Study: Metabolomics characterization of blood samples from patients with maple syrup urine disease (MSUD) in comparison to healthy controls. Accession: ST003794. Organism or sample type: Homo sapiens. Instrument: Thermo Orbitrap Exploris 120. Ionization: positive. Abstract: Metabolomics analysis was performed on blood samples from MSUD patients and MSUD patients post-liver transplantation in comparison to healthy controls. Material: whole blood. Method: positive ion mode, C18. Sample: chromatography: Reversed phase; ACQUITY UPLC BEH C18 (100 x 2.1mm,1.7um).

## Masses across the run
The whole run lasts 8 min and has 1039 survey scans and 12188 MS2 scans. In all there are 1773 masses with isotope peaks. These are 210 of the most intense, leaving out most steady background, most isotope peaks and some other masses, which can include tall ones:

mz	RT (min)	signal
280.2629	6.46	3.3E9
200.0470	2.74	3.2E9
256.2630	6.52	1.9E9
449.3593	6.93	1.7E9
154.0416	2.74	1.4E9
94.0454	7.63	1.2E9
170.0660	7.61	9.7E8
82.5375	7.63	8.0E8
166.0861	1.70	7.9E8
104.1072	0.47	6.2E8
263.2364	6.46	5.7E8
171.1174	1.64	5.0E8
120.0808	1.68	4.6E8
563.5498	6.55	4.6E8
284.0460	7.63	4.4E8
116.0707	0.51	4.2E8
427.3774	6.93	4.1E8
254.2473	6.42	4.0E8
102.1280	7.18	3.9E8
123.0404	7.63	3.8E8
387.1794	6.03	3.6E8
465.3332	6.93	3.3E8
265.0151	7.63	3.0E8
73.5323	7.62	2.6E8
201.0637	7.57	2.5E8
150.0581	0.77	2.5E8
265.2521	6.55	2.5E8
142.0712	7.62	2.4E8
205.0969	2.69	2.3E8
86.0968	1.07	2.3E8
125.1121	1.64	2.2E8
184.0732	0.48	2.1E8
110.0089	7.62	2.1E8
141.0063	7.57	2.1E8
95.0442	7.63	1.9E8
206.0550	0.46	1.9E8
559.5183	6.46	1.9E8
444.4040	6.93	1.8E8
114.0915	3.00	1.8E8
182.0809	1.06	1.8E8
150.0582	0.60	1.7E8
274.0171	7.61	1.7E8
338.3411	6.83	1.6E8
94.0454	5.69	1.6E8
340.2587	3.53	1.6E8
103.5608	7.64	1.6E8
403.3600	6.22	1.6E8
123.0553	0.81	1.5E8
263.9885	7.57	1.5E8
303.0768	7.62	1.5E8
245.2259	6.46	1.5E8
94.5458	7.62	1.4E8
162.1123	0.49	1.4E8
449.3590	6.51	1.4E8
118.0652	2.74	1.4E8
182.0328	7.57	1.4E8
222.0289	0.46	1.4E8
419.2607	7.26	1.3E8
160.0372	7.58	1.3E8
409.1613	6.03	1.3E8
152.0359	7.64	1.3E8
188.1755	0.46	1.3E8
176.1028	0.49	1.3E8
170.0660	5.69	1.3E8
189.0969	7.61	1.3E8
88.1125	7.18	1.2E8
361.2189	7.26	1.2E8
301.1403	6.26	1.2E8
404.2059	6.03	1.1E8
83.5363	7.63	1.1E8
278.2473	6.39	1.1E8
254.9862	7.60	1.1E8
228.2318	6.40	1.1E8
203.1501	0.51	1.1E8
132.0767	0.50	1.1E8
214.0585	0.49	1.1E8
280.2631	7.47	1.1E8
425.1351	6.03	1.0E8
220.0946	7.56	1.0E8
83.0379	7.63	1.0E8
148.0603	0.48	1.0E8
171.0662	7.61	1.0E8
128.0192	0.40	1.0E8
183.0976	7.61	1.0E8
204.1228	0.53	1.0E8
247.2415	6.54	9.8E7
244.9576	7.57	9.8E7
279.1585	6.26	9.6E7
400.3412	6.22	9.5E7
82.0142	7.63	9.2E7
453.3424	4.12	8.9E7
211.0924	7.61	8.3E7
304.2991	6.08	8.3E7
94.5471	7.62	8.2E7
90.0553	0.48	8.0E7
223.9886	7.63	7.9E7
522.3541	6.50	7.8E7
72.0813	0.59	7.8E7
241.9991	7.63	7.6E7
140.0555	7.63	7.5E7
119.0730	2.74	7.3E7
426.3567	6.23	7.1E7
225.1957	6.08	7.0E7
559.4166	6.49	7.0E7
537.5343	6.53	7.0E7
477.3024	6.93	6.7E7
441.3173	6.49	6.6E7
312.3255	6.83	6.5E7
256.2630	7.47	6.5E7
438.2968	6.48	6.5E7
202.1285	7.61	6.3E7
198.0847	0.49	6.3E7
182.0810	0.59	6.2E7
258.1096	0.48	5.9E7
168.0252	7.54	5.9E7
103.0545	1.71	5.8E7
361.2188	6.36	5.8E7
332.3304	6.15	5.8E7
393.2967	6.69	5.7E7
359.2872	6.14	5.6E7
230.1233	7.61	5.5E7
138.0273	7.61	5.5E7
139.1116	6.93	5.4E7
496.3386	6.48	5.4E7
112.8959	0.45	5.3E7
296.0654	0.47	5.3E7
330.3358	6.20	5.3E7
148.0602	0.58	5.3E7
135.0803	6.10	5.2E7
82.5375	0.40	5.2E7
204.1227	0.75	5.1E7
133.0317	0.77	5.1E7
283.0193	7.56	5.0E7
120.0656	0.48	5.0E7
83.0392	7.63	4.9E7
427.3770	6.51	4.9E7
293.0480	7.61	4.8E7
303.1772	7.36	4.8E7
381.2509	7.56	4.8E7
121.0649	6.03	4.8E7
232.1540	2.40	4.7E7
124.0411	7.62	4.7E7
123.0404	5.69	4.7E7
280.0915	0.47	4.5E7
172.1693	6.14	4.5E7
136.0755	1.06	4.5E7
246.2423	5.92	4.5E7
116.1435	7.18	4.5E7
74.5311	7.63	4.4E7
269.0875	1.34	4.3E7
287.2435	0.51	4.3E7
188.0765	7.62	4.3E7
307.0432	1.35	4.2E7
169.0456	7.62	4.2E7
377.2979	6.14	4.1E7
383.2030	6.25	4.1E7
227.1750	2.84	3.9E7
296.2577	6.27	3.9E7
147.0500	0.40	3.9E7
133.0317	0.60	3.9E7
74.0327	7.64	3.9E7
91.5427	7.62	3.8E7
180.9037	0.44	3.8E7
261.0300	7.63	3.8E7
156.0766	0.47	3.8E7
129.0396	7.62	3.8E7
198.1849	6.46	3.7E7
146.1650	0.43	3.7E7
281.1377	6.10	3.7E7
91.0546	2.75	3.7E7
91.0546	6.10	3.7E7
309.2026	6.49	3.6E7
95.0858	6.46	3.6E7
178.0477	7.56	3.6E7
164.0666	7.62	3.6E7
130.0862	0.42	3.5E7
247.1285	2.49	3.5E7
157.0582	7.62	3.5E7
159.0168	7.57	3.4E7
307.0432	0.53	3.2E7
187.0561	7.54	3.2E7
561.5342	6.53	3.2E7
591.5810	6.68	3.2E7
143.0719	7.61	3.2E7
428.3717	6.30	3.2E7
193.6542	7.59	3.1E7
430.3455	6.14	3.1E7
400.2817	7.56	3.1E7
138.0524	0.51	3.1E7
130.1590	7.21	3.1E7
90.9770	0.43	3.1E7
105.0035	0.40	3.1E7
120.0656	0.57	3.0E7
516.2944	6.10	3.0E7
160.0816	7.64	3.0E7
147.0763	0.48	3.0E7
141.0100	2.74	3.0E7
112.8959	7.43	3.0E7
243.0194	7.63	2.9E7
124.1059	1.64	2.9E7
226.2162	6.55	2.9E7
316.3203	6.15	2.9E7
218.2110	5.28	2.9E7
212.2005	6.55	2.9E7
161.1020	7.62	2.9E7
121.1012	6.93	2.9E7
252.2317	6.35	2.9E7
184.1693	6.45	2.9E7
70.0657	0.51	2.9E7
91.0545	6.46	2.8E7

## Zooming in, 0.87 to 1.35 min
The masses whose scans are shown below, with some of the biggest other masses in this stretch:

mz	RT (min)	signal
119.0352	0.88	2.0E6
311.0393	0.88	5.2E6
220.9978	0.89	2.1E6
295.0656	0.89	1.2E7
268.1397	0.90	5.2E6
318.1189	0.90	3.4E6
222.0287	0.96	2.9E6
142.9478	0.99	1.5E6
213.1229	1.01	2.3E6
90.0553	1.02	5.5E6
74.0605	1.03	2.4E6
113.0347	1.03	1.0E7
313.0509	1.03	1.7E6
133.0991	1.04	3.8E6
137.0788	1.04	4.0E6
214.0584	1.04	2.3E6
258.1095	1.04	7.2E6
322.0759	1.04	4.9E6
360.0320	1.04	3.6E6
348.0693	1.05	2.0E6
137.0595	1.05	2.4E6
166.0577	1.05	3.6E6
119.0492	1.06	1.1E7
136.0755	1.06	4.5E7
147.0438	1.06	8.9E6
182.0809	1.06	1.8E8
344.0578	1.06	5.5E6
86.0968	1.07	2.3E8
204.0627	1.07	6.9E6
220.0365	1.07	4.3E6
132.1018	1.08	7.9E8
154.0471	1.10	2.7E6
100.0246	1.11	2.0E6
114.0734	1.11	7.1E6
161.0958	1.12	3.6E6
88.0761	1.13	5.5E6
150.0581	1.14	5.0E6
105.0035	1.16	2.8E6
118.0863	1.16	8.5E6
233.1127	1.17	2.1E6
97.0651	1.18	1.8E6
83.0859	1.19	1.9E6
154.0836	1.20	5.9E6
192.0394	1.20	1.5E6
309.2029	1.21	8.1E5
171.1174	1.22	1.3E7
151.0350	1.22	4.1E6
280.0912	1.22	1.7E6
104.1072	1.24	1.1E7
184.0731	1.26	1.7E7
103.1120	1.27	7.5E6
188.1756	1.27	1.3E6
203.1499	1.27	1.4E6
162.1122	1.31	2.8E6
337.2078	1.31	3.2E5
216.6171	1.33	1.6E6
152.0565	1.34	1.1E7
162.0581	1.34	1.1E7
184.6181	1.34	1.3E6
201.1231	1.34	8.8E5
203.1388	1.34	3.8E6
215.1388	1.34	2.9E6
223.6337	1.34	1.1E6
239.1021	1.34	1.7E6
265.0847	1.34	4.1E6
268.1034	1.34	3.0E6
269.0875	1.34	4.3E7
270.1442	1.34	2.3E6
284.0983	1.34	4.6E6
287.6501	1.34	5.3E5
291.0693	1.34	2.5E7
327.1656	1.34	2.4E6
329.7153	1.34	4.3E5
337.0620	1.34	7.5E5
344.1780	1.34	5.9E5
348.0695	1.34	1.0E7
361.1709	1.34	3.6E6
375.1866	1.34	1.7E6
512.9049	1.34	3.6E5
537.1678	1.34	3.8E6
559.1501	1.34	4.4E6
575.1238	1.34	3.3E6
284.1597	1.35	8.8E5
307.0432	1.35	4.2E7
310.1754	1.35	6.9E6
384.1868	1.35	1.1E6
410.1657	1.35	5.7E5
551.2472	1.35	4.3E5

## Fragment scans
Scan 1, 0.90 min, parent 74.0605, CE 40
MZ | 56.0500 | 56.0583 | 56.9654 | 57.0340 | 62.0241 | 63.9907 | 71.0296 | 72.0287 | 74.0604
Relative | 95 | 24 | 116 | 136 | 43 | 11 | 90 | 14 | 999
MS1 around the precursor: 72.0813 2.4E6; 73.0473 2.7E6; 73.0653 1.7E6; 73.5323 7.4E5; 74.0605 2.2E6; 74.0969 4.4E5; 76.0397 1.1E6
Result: Likely formula C3H7NO ([M+H]+, ion C3H8NO+).

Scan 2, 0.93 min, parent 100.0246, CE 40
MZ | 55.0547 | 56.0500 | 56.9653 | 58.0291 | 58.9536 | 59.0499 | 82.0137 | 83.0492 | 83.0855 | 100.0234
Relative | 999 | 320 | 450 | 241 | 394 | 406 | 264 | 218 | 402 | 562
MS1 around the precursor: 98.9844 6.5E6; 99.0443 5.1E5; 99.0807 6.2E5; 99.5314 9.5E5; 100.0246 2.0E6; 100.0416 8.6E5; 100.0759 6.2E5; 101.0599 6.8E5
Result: No annotation. The spectrum may be mixed.

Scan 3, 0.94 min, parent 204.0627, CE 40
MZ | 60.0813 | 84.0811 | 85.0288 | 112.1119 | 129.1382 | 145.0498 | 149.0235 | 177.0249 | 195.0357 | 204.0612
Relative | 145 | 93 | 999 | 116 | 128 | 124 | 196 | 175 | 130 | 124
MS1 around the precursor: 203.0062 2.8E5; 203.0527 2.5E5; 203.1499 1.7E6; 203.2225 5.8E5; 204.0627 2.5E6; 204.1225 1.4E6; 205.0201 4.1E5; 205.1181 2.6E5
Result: [M+Na]+ of C9H11NO3, probably Tyrosine, NC(Cc1ccc(O)cc1)C(=O)O. Another ion of the same compound would help confirm this. Confidence 0.84.
Fragment ions: 204.0612 C9H11NNaO3+ (precursor); 149.0235 C8H5O3+; 145.0498 C7H8NNaO+•; 85.0288 C4H5O2+ (C5H6NNaO lost); 84.0811 C5H10N+ (C4HNaO3 lost)

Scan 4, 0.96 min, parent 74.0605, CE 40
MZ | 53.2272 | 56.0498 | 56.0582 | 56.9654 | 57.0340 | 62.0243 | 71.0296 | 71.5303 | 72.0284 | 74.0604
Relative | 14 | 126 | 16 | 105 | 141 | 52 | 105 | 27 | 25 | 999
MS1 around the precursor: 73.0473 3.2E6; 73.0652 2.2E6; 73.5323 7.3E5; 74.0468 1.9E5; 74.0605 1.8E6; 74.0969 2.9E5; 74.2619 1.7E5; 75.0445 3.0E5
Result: Likely formula C3H7NO ([M+H]+, ion C3H8NO+).

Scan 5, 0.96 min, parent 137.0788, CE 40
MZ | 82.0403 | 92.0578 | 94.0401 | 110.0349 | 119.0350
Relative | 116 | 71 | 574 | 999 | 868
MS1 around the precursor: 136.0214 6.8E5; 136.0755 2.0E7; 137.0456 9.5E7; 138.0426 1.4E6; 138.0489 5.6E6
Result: Ion formula C8H10NO+; adduct and structure open. The selected precursor is its M+1 isotope peak. The spectrum may be mixed.

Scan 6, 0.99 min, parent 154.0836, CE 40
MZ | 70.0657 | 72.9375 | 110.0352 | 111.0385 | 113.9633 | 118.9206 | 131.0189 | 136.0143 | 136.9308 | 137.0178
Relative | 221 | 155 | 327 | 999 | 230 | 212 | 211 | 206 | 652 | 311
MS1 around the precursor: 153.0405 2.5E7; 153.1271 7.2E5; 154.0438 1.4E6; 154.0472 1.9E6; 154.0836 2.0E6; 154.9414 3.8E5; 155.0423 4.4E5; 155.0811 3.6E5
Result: Ion formula C6H13NNaO2+; adduct and structure open. Another ion of the same compound would help confirm this. The spectrum may be mixed.

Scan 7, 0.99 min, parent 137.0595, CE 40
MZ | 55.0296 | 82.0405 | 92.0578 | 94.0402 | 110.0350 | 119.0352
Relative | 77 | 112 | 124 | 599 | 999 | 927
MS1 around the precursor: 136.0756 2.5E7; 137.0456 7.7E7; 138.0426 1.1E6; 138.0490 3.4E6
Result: Ion formula probably C8H9O2+. A better scan would help confirm this. The spectrum may be mixed.

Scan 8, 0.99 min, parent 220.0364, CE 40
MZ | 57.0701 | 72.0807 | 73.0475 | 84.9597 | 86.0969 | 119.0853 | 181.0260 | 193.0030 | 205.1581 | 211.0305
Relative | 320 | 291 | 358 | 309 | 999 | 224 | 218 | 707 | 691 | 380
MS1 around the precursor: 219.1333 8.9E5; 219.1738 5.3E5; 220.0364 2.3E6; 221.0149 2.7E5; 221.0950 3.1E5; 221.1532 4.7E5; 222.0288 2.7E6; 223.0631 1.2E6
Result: Comes out with scan 3, and the two masses fit one molecule, C9H11NO3, as [M+Na]+ there and [M+K]+ here. So this ion is probably C9H11KNO3+.

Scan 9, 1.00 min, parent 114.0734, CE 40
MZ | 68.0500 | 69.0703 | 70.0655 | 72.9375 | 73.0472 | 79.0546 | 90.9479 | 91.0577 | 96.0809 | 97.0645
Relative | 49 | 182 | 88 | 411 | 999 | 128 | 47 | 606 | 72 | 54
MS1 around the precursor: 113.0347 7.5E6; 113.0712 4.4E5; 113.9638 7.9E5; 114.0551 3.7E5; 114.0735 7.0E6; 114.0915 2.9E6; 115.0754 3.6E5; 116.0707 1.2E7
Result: No annotation.

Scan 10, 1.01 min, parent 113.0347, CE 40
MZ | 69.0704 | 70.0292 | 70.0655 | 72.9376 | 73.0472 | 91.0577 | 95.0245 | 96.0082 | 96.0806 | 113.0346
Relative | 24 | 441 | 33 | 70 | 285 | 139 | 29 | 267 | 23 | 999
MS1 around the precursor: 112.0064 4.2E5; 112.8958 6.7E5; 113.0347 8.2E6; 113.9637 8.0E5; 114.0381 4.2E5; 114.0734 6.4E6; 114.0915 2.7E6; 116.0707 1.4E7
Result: [M+H]+ of C4H4N2O2, probably Uracil, O=c1cc[nH]c(=O)[nH]1. Confidence 0.85.
Fragment ions: 113.0346 C4H5N2O2+ (precursor); 96.0082 C4H2NO2+ (NH3 lost); 95.0245 C4H3N2O+ (H2O lost); 70.0292 C3H4NO+ (HNCO lost)
Candidates for C4H4N2O2 [M+H]+, with the chance of each: 0.85 Uracil, O=c1cc[nH]c(=O)[nH]1; 0.15 other

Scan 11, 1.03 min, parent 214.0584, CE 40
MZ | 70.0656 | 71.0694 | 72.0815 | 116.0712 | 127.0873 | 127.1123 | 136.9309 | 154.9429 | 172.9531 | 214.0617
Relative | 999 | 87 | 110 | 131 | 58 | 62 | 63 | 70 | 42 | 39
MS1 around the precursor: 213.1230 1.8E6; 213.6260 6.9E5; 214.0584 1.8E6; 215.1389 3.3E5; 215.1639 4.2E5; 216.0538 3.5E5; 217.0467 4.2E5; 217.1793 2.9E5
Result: [M+K]+ of C6H13N3O3, probably Citrulline, NC(=O)NCCCC(N)C(=O)O. Another ion of the same compound would help confirm this. Confidence 0.86.
Fragment ions: 127.0873 C6H11N2O+ (H2KNO2 lost); 116.0712 C5H10NO2+ (*CCCC(N)C(=O)O); 72.0815 C4H10N+ (C2H3KN2O3 lost); 70.0656 C4H8N+ (C2H5KN2O3 lost)

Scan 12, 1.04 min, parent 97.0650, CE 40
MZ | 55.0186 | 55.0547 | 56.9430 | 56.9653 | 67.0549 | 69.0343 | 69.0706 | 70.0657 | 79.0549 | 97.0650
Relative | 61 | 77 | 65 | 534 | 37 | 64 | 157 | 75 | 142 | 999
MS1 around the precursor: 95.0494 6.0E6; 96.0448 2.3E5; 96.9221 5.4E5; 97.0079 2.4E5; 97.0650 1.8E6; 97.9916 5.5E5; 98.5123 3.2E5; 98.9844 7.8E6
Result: Losses from the precursor: H2O to 79.0549, CO to 69.0706, C2H4 to 69.0343, C2H2O to 55.0547. By mass alone: 79.0549 C6H7+, 67.0549 C5H7+, 55.0547 C4H7+.

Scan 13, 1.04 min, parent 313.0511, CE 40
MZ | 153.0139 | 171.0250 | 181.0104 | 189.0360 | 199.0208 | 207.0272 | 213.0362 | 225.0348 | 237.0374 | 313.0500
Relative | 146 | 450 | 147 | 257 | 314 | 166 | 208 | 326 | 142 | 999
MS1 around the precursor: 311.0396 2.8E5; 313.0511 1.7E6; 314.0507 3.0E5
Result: Losses from the precursor: C5H8O4 to 181.0104.

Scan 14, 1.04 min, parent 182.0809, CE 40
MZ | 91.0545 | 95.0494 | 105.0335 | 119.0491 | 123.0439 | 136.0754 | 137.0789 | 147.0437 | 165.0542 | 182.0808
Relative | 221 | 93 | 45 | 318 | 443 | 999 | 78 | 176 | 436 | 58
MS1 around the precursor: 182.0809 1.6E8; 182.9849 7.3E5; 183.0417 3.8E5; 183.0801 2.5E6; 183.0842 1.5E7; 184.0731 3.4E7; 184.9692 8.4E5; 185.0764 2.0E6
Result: Comes out with scan 3, and together they fit one molecule, C9H11NO3, as [M+Na]+ there and [M+H]+ here. The ion is then C9H12NO3+.
Fragment ions: 182.0808 C9H12NO3+ (precursor); 165.0542 C9H9O3+ (NH3 lost); 147.0437 C9H7O2+ (H2O + NH3 lost); 136.0754 C8H10NO+ (CH2O2 lost); 123.0439 C7H7O2+ (C2H5NO lost); 119.0491 C8H7O+ (CH5NO2 lost); 105.0335 C7H5O+ (C2H7NO2 lost); 95.0494 C6H7O+ (C3H5NO2 lost); 91.0545 C7H7+ (C2H5NO3 lost)

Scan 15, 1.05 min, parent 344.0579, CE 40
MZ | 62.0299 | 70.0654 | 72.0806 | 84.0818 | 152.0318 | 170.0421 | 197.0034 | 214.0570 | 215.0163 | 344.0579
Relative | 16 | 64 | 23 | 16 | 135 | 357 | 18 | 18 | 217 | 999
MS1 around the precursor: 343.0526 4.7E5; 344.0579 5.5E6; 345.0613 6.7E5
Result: Likely formula C11H15NO10 ([M+Na]+, ion C11H15NNaO10+). Confidence 0.95.
Fragment ions: 344.0579 C11H15NNaO10+ (precursor); 215.0163 C6H8NaO7+ (C5H7NO3 lost); 170.0421 C5H9NNaO4+ (C6H6O6 lost); 152.0318 C5H7NNaO3+ (C6H8O7 lost); 84.0818 C5H10N+; 72.0806 C4H10N+; 70.0654 C4H8N+
Candidates for C11H15NO10 [M+Na]+, with the chance of each: 0.16 O=C(O)CCC(NC(=O)CC(O)(CC(=O)O)C(=O)O)C(=O)O; 0.05 O=C(O)CCC(NC(=O)C(O)(CC(=O)O)CC(=O)O)C(=O)O; 0.05 NC(CCC(=O)OC(CC(=O)O)(CC(=O)O)C(=O)O)C(=O)O; 0.04 NC(CCC(=O)O)C(=O)OC(CC(=O)O)(CC(=O)O)C(=O)O; 0.70 other

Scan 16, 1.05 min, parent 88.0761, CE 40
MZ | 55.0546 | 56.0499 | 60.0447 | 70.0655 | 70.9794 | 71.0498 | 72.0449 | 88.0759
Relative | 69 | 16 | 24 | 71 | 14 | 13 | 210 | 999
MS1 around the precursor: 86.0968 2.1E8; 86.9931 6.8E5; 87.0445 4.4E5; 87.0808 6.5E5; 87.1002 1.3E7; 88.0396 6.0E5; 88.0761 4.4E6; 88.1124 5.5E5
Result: Ion formula C4H10NO+; adduct and structure open. Confidence 0.92.
Fragment ions: 88.0759 C4H10NO+ (precursor); 72.0449 C3H6NO+ (CH4 lost); 71.0498 C4H7O+ (NH3 lost); 70.0655 C4H8N+ (H2O lost); 60.0447 C2H6NO+ (C2H4 lost); 56.0499 C3H6N+ (CH4O lost)
Candidates for C4H9NO [M+H]+, with the chance of each: 0.34 Isobutyramide, CC(C)C(N)=O; 0.17 Dimethylacetamide, CC(=O)N(C)C; 0.13 Butyramide, CCCC(N)=O; 0.04 2-amino-2-methylcyclopropan-1-ol, CC1(N)CC1O; 0.04 butanal oxime, CCCC=NO; 0.28 other

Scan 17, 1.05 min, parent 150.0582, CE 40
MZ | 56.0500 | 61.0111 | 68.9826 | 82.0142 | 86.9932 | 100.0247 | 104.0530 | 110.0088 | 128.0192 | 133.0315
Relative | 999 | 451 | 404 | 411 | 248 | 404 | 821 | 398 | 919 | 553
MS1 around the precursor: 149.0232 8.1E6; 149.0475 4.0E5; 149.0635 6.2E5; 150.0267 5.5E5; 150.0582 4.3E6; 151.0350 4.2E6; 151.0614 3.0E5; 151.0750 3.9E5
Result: C5H11NO2S, seen as [M+H]+; assigned to Methionine, CSCCC(N)C(=O)O. Confidence 0.90. Class: Carboxylic acids and derivatives.
Fragment ions: 133.0315 C5H9O2S+ (NH3 lost); 104.0530 C4H10NS+ (CH2O2 lost); 61.0111 C2H5S+ (C3H7NO2 lost); 56.0500 C3H6N+ (C2H6O2S lost)
Candidates for C5H11NO2S [M+H]+, with the chance of each: 0.90 Methionine, CSCCC(N)C(=O)O; 0.10 other

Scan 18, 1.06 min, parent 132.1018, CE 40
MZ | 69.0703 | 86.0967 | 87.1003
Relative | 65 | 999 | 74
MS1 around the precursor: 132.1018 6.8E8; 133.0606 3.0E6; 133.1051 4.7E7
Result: Likely formula C6H13NO2 ([M+H]+, ion C6H14NO2+). Confidence 0.99.
Fragment ions: 86.0967 C5H12N+ (CH2O2 lost); 69.0703 C5H9+ (CH5NO2 lost)
Candidates for C6H13NO2 [M+H]+, with the chance of each: 0.28 Leucine, CC(C)CC(N)C(=O)O; 0.08 Isoleucine, CCC(C)C(N)C(=O)O; 0.64 other

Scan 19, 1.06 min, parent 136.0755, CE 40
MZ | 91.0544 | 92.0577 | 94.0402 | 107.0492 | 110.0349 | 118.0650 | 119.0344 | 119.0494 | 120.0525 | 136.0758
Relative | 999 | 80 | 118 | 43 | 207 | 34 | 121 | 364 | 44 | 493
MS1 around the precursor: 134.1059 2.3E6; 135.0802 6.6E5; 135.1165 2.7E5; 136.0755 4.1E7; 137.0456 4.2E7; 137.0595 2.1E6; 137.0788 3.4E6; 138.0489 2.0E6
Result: Ion formula C8H10NO+; adduct and structure open. Possibly formed in the source. Confidence 1.00.
Fragment ions: 136.0758 C8H10NO+ (precursor); 119.0494 C8H7O+ (NH3 lost); 107.0492 C7H7O+ (CH3N lost); 91.0544 C7H7+ (CH3NO lost)

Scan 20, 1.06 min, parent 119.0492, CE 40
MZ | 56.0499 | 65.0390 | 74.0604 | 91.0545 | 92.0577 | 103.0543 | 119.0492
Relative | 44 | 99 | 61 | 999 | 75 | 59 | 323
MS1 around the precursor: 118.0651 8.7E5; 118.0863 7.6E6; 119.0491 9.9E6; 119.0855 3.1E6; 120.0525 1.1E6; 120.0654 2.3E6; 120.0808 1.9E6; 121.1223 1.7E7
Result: Comes out with scan 19, which has this ion among its fragments, so it may be a piece formed before the scan. From this scan alone: Ion formula C8H7O+; adduct and structure open. Possibly formed in the source. Confidence 0.99.
Fragment ions: 119.0492 C8H7O+ (precursor); 91.0545 C7H7+ (CO lost); 65.0390 C5H5+ (C3H2O lost)

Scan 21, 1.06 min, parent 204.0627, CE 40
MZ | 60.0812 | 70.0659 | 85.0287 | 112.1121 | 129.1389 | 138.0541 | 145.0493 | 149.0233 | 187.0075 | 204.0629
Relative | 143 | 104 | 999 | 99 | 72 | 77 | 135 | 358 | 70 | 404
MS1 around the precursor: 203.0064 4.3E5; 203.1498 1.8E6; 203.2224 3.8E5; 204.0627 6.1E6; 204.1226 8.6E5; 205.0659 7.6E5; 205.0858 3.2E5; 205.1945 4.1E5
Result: Ion formula C9H11NNaO3+; adduct and structure open. Another ion of the same compound would help confirm this. Confidence 0.96.
Fragment ions: 204.0629 C9H11NNaO3+ (precursor); 149.0233 C8H5O3+; 145.0493 C7H8NNaO+•; 138.0541 C7H8NO2+ (C2H3NaO lost); 85.0287 C4H5O2+ (C5H6NNaO lost); 70.0659 C4H8N+ (C5H3NaO3 lost)

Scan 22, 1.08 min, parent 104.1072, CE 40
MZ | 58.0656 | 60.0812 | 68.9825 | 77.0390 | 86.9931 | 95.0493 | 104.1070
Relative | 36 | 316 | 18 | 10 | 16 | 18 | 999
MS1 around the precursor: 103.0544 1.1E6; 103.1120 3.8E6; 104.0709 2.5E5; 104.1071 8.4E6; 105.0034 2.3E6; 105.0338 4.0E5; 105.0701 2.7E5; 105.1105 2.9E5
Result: Ion formula C5H14NO+; adduct and structure open. Possibly formed in the source. Confidence 0.99.
Fragment ions: 104.1070 C5H14NO+ (precursor); 60.0812 C3H10N+ (C2H4O lost); 58.0656 C3H8N+ (C2H6O lost)

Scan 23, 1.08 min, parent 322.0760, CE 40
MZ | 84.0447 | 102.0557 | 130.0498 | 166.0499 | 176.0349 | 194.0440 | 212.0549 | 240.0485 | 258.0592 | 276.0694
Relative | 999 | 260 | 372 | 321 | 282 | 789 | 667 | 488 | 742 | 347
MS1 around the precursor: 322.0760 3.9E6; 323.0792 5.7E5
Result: Comes out with scan 15, and the two masses fit one molecule, C11H15NO10, as [M+Na]+ there and [M+H]+ here. That would make the ion C11H16NO10+.
Fragment ions: 212.0549 C9H10NO5+ (C2H6O5 lost); 194.0440 C9H8NO4+; 176.0349 C9H6NO3+; 166.0499 C8H8NO3+ (C3H8O7 lost); 130.0498 C5H8NO3+ (C6H8O7 lost); 102.0557 C4H8NO2+; 84.0447 C4H6NO+
Candidates for C11H15NO10 [M+H]+, with the chance of each: 0.37 O=C(O)CCC(NC(=O)CC(O)(CC(=O)O)C(=O)O)C(=O)O; 0.11 O=C(O)CCC(NC(=O)C(O)(CC(=O)O)CC(=O)O)C(=O)O; 0.06 NC(CCC(=O)O)C(=O)OC(CC(=O)O)(CC(=O)O)C(=O)O; 0.46 other

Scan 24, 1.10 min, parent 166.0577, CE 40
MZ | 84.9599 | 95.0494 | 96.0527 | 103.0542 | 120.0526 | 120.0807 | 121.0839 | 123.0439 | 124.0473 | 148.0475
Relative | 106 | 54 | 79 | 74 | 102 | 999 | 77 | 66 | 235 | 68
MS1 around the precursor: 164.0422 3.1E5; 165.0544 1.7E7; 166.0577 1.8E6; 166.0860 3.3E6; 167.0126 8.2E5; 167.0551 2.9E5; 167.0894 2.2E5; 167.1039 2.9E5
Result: By mass alone: 120.0807 C8H10N+, 103.0542 C8H7+. The spectrum may be mixed.

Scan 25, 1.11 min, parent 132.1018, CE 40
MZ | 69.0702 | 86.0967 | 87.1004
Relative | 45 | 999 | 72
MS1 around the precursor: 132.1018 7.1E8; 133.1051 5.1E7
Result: Likely formula C6H13NO2 ([M+H]+, ion C6H14NO2+). Confidence 0.99.
Fragment ions: 86.0967 C5H12N+ (CH2O2 lost); 69.0702 C5H9+ (CH5NO2 lost)
Candidates for C6H13NO2 [M+H]+, with the chance of each: 0.28 Leucine, CC(C)CC(N)C(=O)O; 0.08 Isoleucine, CCC(C)C(N)C(=O)O; 0.64 other

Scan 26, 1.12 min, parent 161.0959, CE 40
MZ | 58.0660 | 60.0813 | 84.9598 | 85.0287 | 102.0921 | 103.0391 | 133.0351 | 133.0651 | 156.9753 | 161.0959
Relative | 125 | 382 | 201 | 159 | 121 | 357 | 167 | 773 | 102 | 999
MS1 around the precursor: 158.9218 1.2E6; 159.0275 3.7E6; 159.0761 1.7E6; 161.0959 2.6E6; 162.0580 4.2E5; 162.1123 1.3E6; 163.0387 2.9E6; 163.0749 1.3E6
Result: Ion formula probably C11H13O+.

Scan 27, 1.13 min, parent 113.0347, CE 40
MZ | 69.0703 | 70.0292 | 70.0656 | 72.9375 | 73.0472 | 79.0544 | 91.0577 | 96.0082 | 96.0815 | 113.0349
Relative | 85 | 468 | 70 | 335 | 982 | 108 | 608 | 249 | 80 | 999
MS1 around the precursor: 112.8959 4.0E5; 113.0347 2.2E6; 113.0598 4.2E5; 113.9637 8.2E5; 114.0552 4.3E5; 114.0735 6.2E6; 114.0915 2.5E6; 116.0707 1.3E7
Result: Ion formula C4H5N2O2+; adduct and structure open. Some main peaks are unassigned, so the spectrum may be mixed.

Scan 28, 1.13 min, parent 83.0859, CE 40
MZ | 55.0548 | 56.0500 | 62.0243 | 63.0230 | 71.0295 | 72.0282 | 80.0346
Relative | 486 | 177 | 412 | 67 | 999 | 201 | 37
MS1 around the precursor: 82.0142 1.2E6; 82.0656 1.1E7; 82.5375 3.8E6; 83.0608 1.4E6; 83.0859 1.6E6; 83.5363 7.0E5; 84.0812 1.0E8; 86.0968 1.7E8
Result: Losses from the precursor: C2H4 to 55.0548. By mass alone: 55.0548 C4H7+. The spectrum may be mixed.

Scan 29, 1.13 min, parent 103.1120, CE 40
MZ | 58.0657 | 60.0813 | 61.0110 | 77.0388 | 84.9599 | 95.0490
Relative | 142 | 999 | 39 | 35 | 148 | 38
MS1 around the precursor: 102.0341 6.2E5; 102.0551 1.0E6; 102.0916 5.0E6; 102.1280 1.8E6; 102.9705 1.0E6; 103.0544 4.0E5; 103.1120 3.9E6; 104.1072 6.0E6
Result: By mass alone: 60.0813 C3H10N+, 58.0657 C3H8N+.

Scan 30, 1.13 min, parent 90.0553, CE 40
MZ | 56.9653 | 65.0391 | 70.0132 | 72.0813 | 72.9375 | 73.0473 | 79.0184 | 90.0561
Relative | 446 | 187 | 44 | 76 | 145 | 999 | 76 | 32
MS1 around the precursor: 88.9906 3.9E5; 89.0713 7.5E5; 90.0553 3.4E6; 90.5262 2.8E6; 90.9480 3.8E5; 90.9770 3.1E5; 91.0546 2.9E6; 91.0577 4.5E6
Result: Reads as siloxane background ion. Confidence 0.95.

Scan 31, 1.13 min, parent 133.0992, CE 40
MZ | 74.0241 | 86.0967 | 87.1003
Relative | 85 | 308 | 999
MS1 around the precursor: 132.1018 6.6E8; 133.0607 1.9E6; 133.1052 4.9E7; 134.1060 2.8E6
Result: By mass alone: 86.0967 C5H12N+, 74.0241 C2H4NO2+. The spectrum may be mixed.

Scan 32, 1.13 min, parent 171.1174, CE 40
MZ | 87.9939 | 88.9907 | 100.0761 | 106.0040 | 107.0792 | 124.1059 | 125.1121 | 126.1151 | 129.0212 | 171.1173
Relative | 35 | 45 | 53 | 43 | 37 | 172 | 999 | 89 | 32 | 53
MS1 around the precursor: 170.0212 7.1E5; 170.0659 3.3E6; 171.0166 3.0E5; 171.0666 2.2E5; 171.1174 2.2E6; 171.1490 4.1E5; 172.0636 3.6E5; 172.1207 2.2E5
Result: Losses from the precursor: CH2O2 to 125.1121.

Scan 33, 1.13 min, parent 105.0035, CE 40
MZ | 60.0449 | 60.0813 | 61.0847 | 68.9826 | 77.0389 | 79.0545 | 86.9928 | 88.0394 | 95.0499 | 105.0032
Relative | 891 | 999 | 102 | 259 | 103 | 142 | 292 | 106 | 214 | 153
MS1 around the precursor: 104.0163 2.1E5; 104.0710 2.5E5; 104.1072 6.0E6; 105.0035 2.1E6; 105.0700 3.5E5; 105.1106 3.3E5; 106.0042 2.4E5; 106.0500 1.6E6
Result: Losses from the precursor: H2O to 86.9928, 2 H2O to 68.9826.

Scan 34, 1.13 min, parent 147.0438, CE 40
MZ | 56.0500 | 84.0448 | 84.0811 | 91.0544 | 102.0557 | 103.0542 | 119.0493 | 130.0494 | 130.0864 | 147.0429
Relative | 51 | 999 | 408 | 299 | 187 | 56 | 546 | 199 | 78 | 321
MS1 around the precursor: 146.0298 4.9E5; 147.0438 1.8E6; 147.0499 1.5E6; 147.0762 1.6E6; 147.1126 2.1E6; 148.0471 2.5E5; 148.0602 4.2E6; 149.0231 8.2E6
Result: Losses from the precursor: CO to 119.0493. By mass alone: 103.0542 C8H7+, 91.0544 C7H7+, 84.0811 C5H10N+, 84.0448 C4H6NO+, 56.0500 C3H6N+. The spectrum may be mixed.

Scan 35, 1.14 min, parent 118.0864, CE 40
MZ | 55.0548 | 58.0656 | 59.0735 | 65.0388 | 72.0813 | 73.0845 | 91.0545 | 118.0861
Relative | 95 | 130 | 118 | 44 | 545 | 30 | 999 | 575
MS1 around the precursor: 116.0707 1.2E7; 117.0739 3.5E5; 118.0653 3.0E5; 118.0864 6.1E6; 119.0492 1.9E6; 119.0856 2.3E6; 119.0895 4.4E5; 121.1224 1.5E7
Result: Ion formula C5H12NO2+; adduct and structure open. Possibly formed in the source.

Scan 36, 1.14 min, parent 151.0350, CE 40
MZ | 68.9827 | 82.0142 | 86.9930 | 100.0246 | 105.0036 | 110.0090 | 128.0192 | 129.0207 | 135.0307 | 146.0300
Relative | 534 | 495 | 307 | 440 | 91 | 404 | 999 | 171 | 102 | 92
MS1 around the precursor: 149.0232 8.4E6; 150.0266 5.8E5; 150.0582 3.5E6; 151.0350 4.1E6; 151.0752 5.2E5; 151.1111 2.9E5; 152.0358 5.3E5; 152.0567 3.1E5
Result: Reads as magnesium adduct ion (MgC5H7N2O2+). Confidence 0.79.

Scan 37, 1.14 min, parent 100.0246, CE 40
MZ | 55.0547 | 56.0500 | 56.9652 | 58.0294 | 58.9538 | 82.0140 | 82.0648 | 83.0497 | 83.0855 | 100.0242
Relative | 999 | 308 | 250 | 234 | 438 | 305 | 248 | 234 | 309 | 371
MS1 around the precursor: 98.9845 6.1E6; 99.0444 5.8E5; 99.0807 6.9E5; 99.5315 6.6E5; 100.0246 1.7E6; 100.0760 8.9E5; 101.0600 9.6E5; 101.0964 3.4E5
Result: Losses from the precursor: H2O to 82.0140. The spectrum may be mixed.

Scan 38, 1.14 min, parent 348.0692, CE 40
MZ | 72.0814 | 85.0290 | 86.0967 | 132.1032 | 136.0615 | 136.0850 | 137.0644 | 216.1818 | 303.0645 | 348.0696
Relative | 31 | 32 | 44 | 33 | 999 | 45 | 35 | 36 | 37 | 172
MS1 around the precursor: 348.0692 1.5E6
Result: [M+H]+ of C10H14N5O7P, probably adenosine 5'-monophosphate, Nc1ncnc2c1ncn2C1OC(COP(=O)(O)O)C(O)C1O. Confidence 0.77.
Fragment ions: 348.0696 C10H15N5O7P+ (precursor); 86.0967 C5H12N+
Candidates for C10H14N5O7P [M+H]+, with the chance of each: 0.77 adenosine 5'-monophosphate, Nc1ncnc2c1ncn2C1OC(COP(=O)(O)O)C(O)C1O; 0.05 2'-Adenylic acid, Nc1ncnc2c1ncn2C1OC(CO)C(O)C1OP(=O)(O)O; 0.04 3'-AMP, Nc1ncnc2c1ncn2C1OC(CO)C(OP(=O)(O)O)C1O; 0.03 7-(5-O-phosphono-ribofuranosyl)-7H-purin-2-amine, N=c1nc2ncn(C3OC(COP(=O)(O)O)C(O)C3O)c2c[nH]1; 0.11 other

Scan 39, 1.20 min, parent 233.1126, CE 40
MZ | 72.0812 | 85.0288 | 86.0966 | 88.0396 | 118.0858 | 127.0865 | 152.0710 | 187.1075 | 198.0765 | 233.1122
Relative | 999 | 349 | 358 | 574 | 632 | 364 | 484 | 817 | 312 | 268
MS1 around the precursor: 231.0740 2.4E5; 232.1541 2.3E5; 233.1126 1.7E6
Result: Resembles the [M+H]+ spectrum of aspartylleucine (CC(C)CC(NC(=O)C(N)CC(=O)O)C(=O)O, m/z 247.1288); the precursor differs by -CH2. So [M+H]+ of C9H16N2O5. The formula is firmer than the structure.
Fragment ions: 233.1122 C9H17N2O5+ (precursor); 198.0765 C9H12NO4+ (H2O + NH3 lost); 187.1075 C8H15N2O3+ (CH2O2 lost); 152.0710 C8H10NO2+; 127.0865 C6H11N2O+ (C3H6O4 lost); 118.0858 C5H12NO2+ (C4H5NO3 lost); 88.0396 C3H6NO2+ (C6H11NO3 lost); 86.0966 C5H12N+ (C4H5NO5 lost); 72.0812 C4H10N+ (C5H7NO5 lost)

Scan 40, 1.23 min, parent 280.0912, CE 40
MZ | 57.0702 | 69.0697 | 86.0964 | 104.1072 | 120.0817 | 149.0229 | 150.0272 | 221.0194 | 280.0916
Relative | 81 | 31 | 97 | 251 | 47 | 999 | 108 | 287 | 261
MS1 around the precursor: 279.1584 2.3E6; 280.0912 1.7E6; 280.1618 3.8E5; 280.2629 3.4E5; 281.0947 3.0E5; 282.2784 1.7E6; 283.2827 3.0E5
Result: [M+Na]+ of C8H20NO6P, probably Glycero-3-phosphocholine, C[N+](C)(C)CCOP(=O)([O-])OCC(O)CO.

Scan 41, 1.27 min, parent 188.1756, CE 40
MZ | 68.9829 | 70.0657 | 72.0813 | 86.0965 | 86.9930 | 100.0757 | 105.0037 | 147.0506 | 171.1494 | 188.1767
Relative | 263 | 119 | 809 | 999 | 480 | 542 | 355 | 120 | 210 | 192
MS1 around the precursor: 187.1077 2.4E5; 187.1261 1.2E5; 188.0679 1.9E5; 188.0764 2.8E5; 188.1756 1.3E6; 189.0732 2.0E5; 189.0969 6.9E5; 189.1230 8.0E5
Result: [M+H]+ of C9H21N3O, probably N1-Acetylspermidine, CC(=O)NCCCNCCCCN. Confidence 0.72.
Fragment ions: 188.1767 C9H22N3O+ (precursor); 171.1494 C9H19N2O+ (NH3 lost); 100.0757 C5H10NO+ (*CCCNC(C)=O); 86.0965 C5H12N+ (C4H10N2O lost); 72.0813 C4H10N+ (*CCCCN); 70.0657 C4H8N+ (C5H14N2O lost)
Candidates for C9H21N3O [M+H]+, with the chance of each: 0.72 N1-Acetylspermidine, CC(=O)NCCCNCCCCN; 0.28 other

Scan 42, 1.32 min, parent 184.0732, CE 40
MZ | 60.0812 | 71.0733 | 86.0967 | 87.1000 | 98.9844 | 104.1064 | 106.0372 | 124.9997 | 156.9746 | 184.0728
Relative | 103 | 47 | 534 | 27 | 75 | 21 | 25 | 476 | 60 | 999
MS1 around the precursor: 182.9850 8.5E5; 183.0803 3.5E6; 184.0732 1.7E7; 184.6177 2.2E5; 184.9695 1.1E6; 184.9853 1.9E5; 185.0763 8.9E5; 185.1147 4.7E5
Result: [M]+, C5H15NO4P, C[N+](C)(C)CCOP(=O)(O)O, Phosphocholine [level 2].
Fragment ions: 184.0728 C5H15NO4P+ (precursor); 124.9997 C2H6O4P+ (C3H9N lost); 104.1064 C5H14NO+ choline; 98.9844 H4O4P+ (C5H11N lost); 86.0967 C5H12N+ (H3PO4 lost); 60.0812 C3H10N+ protonated trimethylamine

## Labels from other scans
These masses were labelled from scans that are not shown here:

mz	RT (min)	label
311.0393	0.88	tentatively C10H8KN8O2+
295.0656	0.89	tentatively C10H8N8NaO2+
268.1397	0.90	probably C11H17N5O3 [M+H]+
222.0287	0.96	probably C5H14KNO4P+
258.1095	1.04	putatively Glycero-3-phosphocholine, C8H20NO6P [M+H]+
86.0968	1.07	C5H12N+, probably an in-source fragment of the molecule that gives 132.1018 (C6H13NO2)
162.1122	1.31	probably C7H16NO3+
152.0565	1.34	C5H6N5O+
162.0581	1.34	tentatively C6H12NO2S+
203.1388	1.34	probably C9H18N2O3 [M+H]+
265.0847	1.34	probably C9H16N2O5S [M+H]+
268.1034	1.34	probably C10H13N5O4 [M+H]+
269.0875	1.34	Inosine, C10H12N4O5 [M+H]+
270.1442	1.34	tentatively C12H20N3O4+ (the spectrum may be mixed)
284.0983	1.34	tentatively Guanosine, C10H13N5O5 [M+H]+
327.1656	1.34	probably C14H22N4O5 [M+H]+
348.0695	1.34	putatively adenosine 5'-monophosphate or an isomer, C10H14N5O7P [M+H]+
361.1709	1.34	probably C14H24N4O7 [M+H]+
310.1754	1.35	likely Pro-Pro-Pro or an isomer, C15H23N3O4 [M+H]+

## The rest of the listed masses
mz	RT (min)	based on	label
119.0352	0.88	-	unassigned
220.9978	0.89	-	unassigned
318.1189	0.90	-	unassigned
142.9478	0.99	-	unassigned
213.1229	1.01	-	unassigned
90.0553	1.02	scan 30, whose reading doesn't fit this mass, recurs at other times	unassigned (perhaps background, or a peak's tail)
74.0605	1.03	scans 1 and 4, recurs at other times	probably C3H7NO [M+H]+ (perhaps background, or a peak's tail)
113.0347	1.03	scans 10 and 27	likely Uracil, C4H4N2O2 [M+H]+
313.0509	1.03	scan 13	unassigned
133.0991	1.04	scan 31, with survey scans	probably an isotope peak of 132.1018
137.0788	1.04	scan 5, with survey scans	probably an isotope peak of 136.0755
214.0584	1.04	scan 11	likely Citrulline, C6H13N3O3 [M+K]+
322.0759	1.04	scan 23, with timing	probably [M+H]+ of the molecule that gives 344.0578 (C11H15NO10)
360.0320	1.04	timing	probably [M+K]+ of the molecule that gives 344.0578 (C11H15NO10)
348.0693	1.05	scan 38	likely adenosine 5'-monophosphate, C10H14N5O7P [M+H]+
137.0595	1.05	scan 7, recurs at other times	tentatively C8H9O2+ (the spectrum may be mixed) (perhaps background, or a peak's tail)
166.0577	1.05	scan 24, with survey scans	probably an isotope peak of 165.0544
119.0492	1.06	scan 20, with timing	C8H7O+, probably an in-source fragment of the molecule that gives 136.0755 (C8H10NO+)
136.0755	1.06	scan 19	C8H10NO+
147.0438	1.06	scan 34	unassigned
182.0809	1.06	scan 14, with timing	probably [M+H]+ of the molecule that gives 204.0627 (likely Tyrosine)
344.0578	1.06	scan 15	probably C11H15NO10 [M+Na]+
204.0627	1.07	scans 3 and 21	likely Tyrosine, C9H11NO3 [M+Na]+
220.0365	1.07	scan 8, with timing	probably [M+K]+ of the molecule that gives 204.0627 (likely Tyrosine)
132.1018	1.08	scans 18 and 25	probably C6H13NO2 [M+H]+
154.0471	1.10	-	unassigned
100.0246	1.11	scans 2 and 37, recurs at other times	unassigned (perhaps background, or a peak's tail)
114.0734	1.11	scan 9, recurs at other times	unassigned (perhaps background, or a peak's tail)
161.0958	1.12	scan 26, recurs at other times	tentatively C11H13O+ (perhaps background, or a peak's tail)
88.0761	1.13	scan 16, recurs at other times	C4H10NO+ (perhaps background, or a peak's tail)
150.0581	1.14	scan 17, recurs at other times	Methionine, C5H11NO2S [M+H]+ (perhaps background, or a peak's tail)
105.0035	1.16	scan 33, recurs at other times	unassigned (perhaps background, or a peak's tail)
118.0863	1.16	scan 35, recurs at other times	probably C5H12NO2+ (perhaps background, or a peak's tail)
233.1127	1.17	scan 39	probably C9H16N2O5 [M+H]+
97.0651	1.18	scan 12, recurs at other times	unassigned (perhaps background, or a peak's tail)
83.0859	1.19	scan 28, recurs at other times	unassigned (perhaps background, or a peak's tail)
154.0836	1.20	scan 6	probably C6H13NNaO2+ (the spectrum may be mixed)
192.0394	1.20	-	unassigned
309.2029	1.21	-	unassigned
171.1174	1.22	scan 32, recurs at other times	unassigned (perhaps background, or a peak's tail)
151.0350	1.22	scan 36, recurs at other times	probably a magnesium adduct ion (perhaps background, or a peak's tail)
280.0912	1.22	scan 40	likely Glycero-3-phosphocholine, C8H20NO6P [M+Na]+
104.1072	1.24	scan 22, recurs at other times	C5H14NO+ (perhaps background, or a peak's tail)
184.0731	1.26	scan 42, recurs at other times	putatively Phosphocholine, C5H15NO4P [M]+ (perhaps background, or a peak's tail)
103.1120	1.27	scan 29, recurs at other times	unassigned (perhaps background, or a peak's tail)
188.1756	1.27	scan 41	likely N1-Acetylspermidine, C9H21N3O [M+H]+
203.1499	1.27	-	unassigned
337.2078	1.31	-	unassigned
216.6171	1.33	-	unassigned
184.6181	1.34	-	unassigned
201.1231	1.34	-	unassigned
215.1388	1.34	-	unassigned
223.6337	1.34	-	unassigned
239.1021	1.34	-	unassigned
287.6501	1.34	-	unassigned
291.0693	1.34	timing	probably [M+Na]+ of the molecule that gives 269.0875 (Inosine)
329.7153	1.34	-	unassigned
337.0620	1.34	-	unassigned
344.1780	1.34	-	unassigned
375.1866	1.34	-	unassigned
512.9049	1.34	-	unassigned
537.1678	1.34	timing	probably [2M+H]+ of the molecule that gives 269.0875 (Inosine)
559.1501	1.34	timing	probably [2M+Na]+ of the molecule that gives 269.0875 (Inosine)
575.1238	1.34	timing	probably [2M+K]+ of the molecule that gives 269.0875 (Inosine)
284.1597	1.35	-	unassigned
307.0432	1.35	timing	probably [M+K]+ of the molecule that gives 269.0875 (Inosine)
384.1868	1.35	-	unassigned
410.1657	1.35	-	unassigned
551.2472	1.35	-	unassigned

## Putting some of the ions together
- At 1.06 min, 3 masses probably come from one molecule, C11H15NO10: 344.0578 [M+Na]+, 322.0759 [M+H]+ and 360.0320 [M+K]+.
- At 1.07 min, 3 masses probably come from one molecule, likely Tyrosine (C9H11NO3): 204.0627 [M+Na]+, 182.0809 [M+H]+ and 220.0365 [M+K]+.
- At 1.08 min, 2 masses probably come from one molecule, C6H13NO2: 132.1018 [M+H]+ and 86.0968 fragment.
- At 1.34 min, 6 masses probably come from one molecule, Inosine (C10H12N4O5): 269.0875 [M+H]+, 291.0693 [M+Na]+, 307.0432 [M+K]+, 537.1678 [2M+H]+, 559.1501 [2M+Na]+ and 575.1238 [2M+K]+.